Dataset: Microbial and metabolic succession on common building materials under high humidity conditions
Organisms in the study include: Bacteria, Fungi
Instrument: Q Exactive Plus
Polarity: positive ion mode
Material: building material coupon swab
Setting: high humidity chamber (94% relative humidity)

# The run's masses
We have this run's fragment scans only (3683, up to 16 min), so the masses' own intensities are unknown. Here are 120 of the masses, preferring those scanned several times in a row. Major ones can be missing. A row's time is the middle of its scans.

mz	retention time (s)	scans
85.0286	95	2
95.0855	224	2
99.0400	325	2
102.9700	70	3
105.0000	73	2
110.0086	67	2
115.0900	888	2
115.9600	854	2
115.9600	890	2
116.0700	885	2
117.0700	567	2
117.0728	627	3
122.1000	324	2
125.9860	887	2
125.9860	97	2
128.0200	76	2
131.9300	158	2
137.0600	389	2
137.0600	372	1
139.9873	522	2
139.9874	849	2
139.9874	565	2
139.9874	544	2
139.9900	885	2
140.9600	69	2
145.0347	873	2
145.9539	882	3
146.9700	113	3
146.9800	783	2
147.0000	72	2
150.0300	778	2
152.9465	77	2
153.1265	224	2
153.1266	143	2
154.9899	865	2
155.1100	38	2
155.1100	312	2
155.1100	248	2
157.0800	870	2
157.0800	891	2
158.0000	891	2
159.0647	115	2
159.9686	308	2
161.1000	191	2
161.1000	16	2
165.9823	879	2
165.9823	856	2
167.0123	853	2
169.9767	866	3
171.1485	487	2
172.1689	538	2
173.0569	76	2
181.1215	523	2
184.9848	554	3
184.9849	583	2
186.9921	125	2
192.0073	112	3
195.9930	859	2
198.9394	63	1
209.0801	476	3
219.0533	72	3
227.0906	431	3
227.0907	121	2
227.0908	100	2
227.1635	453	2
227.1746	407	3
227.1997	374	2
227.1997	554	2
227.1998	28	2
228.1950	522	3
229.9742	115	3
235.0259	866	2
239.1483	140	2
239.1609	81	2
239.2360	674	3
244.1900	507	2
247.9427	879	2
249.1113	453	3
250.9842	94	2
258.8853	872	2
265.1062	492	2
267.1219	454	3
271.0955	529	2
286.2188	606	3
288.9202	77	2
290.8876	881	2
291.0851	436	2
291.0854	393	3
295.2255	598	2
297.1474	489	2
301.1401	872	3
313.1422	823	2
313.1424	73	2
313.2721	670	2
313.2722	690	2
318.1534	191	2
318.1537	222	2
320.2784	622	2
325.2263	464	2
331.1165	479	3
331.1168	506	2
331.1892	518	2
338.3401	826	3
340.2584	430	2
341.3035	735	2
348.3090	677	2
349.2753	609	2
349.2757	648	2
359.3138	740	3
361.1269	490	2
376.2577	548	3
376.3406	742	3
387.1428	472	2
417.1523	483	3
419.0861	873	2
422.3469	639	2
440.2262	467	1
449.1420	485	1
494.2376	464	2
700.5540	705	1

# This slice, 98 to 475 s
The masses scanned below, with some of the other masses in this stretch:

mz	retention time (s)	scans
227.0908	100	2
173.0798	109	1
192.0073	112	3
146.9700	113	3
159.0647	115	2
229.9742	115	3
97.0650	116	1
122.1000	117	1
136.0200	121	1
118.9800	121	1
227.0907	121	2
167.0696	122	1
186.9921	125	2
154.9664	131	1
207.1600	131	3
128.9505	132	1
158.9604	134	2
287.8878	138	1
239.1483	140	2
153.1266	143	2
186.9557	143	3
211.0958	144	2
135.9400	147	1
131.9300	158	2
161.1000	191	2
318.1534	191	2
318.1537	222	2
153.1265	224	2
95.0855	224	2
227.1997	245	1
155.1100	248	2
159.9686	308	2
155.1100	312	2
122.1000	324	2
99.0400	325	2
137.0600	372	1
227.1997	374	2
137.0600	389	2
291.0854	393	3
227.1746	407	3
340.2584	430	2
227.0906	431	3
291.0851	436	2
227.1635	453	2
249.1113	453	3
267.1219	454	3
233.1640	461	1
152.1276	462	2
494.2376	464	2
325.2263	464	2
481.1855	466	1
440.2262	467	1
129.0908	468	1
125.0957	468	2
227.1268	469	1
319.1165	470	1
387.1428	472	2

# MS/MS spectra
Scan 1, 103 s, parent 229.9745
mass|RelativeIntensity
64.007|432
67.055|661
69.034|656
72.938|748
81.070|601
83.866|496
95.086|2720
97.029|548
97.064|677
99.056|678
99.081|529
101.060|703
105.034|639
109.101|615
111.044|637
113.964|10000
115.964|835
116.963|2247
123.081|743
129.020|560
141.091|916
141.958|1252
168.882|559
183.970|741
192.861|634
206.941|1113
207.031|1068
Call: Reads as inorganic or metal-containing ion. (p = 0.80)

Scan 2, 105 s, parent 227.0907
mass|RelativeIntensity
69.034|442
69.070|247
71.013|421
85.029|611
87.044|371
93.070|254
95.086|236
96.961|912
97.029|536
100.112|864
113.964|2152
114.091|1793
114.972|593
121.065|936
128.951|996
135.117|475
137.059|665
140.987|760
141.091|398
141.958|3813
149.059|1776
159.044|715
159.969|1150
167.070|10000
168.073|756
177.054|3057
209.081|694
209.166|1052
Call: Neutral losses: C2H4O2 to 167.070. Likely formula C11H14O5 ([M+H]+, ion C11H15O5+). A better scan would help confirm this. (p = 0.92)

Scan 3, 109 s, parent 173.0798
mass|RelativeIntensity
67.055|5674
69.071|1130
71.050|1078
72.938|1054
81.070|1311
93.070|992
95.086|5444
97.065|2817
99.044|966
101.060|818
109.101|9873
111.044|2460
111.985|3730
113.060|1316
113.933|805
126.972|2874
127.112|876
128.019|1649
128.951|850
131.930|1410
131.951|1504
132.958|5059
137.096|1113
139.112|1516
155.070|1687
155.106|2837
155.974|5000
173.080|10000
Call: Neutral losses: H2O to 155.070, C2H4O2 to 113.060. Ion formula probably C8H13O4+.

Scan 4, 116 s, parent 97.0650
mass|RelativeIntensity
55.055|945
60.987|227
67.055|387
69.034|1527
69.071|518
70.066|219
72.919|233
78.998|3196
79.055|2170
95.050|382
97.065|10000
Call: Neutral losses: H2O to 79.055, CO to 69.071, C2H4 to 69.034, C2H2O to 55.055. Ion formula C6H9O+; adduct and structure open. A better scan would help confirm this. (p = 0.98).
Candidates, with the chance of each:
2-cyclohexen-1-one, O=C1C=CCCC1 as [M+H]+: 9%
5-hexenoic acid, C=CCCCC(=O)O as [M+H-H2O]+: 3%
other: 88%

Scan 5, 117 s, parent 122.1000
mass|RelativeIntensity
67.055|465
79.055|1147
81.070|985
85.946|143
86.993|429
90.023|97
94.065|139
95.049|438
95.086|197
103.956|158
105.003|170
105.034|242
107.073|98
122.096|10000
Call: Unassigned.

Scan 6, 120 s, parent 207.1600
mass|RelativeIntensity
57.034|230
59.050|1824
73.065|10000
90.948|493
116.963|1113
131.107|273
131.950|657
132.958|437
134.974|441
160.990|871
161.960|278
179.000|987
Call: By mass alone: 73.065 C4H9O+, 59.050 C3H7O+.

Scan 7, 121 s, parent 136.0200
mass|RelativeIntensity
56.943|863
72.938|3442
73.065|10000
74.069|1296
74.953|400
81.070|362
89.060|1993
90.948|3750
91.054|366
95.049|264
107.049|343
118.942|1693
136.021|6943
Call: Unassigned.

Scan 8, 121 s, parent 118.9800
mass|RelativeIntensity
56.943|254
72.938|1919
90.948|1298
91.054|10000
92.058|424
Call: Neutral losses: C2H4 to 90.948, C2H6O to 72.938.

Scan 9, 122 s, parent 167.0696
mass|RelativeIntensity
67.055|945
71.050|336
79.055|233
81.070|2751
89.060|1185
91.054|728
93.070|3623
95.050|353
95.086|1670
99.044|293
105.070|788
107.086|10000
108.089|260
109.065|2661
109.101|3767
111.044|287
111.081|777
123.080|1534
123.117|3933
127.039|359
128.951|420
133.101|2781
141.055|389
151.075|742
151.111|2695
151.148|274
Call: Neutral losses: CO2 to 123.080, C2H2O3 to 93.070, C3H2O3 to 81.070. Likely formula C9H10O3 ([M+H]+, ion C9H11O3+). (p = 0.76)

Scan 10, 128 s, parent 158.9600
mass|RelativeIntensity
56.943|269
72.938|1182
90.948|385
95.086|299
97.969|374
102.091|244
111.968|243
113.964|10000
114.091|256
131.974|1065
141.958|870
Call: Reads as inorganic or metal-containing ion. (p = 0.80)

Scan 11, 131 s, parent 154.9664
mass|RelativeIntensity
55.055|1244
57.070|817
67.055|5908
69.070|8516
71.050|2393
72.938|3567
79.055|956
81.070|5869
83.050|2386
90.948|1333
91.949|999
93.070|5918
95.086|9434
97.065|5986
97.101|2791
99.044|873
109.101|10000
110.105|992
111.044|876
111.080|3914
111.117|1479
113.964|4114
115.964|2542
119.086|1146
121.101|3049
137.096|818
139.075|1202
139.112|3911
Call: Reads as iron adduct ion (FeC4H5NO2+). A better scan would help confirm this. (p = 0.90)

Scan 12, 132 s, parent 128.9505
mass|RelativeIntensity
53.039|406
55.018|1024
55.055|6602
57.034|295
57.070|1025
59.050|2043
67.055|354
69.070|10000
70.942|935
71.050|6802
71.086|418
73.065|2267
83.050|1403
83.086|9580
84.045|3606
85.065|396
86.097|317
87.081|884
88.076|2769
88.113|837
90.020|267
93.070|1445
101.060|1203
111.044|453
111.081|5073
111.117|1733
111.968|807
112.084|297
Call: No confident match or formula.

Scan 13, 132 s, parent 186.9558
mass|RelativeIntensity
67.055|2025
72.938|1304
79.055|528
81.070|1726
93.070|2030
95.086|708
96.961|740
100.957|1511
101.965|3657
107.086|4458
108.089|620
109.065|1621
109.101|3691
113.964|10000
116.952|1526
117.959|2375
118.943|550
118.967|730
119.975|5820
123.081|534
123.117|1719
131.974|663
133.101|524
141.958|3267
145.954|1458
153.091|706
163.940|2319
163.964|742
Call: Reads as inorganic or metal-containing ion. (p = 0.80)

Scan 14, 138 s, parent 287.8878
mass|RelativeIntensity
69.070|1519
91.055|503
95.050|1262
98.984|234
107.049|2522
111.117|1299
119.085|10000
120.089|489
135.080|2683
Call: By mass alone: 69.070 C5H9+.

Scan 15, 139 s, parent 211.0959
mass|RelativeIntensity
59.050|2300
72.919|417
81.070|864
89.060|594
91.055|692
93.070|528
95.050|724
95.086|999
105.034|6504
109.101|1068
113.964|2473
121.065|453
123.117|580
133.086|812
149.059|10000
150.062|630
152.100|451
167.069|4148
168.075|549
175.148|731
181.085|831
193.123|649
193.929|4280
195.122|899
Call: [M+H]+ of C11H14O4; best candidate, uncertain: 2-(2-Hydroxyethoxy)ethyl benzoate, O=C(OCCOCCO)c1ccccc1. (p = 0.58).
Candidates for C11H14O4 [M+H]+, with the chance of each:
2-(2-Hydroxyethoxy)ethyl benzoate, O=C(OCCOCCO)c1ccccc1: 58%
other: 42%

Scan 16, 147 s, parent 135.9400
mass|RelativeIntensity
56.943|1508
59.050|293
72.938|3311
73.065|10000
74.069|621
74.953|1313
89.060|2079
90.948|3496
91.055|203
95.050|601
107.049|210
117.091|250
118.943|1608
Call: Not annotated.

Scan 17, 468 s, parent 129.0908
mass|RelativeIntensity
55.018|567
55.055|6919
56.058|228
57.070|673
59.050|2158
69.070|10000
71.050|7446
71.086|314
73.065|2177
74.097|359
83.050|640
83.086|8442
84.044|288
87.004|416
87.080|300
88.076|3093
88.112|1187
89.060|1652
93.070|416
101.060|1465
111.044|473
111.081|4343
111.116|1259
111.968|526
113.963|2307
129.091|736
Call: Likely formula C7H12O2 ([M+H]+, ion C7H13O2+). (p = 0.91)

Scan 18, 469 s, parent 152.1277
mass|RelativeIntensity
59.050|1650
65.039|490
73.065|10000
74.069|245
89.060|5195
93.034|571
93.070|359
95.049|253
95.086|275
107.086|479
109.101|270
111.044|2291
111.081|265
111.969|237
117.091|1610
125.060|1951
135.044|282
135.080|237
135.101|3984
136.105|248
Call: Fragment formulas: 89.060 C4H9O2+, 73.065 C4H9O+. Likely formula C6H14O3 ([M+NH4]+, ion C6H18NO3+). (p = 0.99). Likely class: Organooxygen compounds.
Candidates for C6H14O3 [M+NH4]+, with the chance of each:
2-(2-Ethoxyethoxy)ethanol, CCOCCOCCO: 50%
other: 50%

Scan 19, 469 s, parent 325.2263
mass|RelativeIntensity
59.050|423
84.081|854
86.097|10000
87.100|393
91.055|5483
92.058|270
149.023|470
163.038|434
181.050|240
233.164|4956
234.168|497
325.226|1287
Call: [M]+, C21H29N2O, N(C(=O)C[N+](CC)(CC)Cc1ccccc1)c1c(C)cccc1C, Denatonium [level 2]. Compound class: Organic acids and derivatives > Carboxylic acids and derivatives.

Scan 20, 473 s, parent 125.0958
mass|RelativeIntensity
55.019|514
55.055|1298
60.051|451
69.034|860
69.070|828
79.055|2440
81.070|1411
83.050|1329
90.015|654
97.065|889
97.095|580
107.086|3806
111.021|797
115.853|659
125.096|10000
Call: Ion formula C8H13O+; adduct and structure open. May be an in-source fragment. (p = 1.00)

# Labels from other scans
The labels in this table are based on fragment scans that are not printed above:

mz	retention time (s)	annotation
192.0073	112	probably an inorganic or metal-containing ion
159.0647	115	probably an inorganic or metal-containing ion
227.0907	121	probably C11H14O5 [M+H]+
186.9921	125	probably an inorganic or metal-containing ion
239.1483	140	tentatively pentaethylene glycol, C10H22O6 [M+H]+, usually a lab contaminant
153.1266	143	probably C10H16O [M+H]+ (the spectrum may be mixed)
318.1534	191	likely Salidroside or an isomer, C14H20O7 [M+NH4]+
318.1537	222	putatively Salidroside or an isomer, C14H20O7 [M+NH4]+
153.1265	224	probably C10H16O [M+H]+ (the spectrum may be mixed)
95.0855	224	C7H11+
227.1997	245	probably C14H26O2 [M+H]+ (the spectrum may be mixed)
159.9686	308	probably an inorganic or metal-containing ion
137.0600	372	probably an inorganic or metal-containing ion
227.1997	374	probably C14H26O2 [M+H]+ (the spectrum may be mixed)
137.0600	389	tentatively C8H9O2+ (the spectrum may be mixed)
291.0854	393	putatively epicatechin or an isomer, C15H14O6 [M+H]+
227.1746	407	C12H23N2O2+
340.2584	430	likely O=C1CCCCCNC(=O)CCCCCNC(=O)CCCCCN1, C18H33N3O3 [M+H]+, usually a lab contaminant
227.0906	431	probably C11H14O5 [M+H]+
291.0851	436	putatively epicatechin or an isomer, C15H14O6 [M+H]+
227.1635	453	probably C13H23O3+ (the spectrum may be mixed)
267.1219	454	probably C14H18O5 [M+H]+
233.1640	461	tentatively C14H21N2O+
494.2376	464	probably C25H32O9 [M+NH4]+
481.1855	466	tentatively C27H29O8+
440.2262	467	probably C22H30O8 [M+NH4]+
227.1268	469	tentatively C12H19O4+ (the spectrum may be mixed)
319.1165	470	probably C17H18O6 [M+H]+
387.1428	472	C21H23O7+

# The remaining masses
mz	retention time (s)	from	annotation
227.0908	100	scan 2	probably C11H14O5 [M+H]+
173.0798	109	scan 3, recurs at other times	tentatively C8H13O4+ (perhaps background, or a peak's tail)
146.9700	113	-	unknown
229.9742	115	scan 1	probably an inorganic or metal-containing ion
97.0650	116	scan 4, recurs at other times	probably C6H9O+ (perhaps background, or a peak's tail)
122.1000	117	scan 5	unknown
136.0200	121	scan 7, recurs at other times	unknown (perhaps background, or a peak's tail)
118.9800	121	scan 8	unknown
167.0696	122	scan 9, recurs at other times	probably C9H10O3 [M+H]+ (perhaps background, or a peak's tail)
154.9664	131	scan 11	probably an iron adduct ion
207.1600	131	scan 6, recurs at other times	unknown (perhaps background, or a peak's tail)
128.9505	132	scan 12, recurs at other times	unknown (perhaps background, or a peak's tail)
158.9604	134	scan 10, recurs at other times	probably an inorganic or metal-containing ion (perhaps background, or a peak's tail)
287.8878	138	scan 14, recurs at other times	unknown (perhaps background, or a peak's tail)
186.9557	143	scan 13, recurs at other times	probably an inorganic or metal-containing ion (perhaps background, or a peak's tail)
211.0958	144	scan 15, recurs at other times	tentatively 2-(2-Hydroxyethoxy)ethyl benzoate, C11H14O4 [M+H]+, usually a lab contaminant (perhaps background, or a peak's tail)
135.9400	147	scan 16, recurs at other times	unknown (perhaps background, or a peak's tail)
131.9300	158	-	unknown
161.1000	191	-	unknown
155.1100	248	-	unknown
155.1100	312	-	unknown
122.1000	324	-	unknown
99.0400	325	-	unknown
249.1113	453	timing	probably [M+H-H2O]+ of the molecule that gives 267.1219 (C14H18O5)
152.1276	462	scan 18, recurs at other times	probably C6H14O3 [M+NH4]+ (perhaps background, or a peak's tail)
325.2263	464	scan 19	putatively Denatonium, C21H29N2O [M]+, usually a lab contaminant
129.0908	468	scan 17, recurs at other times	probably C7H12O2 [M+H]+ (perhaps background, or a peak's tail)
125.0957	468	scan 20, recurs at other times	C8H13O+ (perhaps background, or a peak's tail)

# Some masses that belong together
- At 454 s, 2 masses probably come from one molecule, C14H18O5: 267.1219 [M+H]+ and 249.1113 [M+H-H2O]+.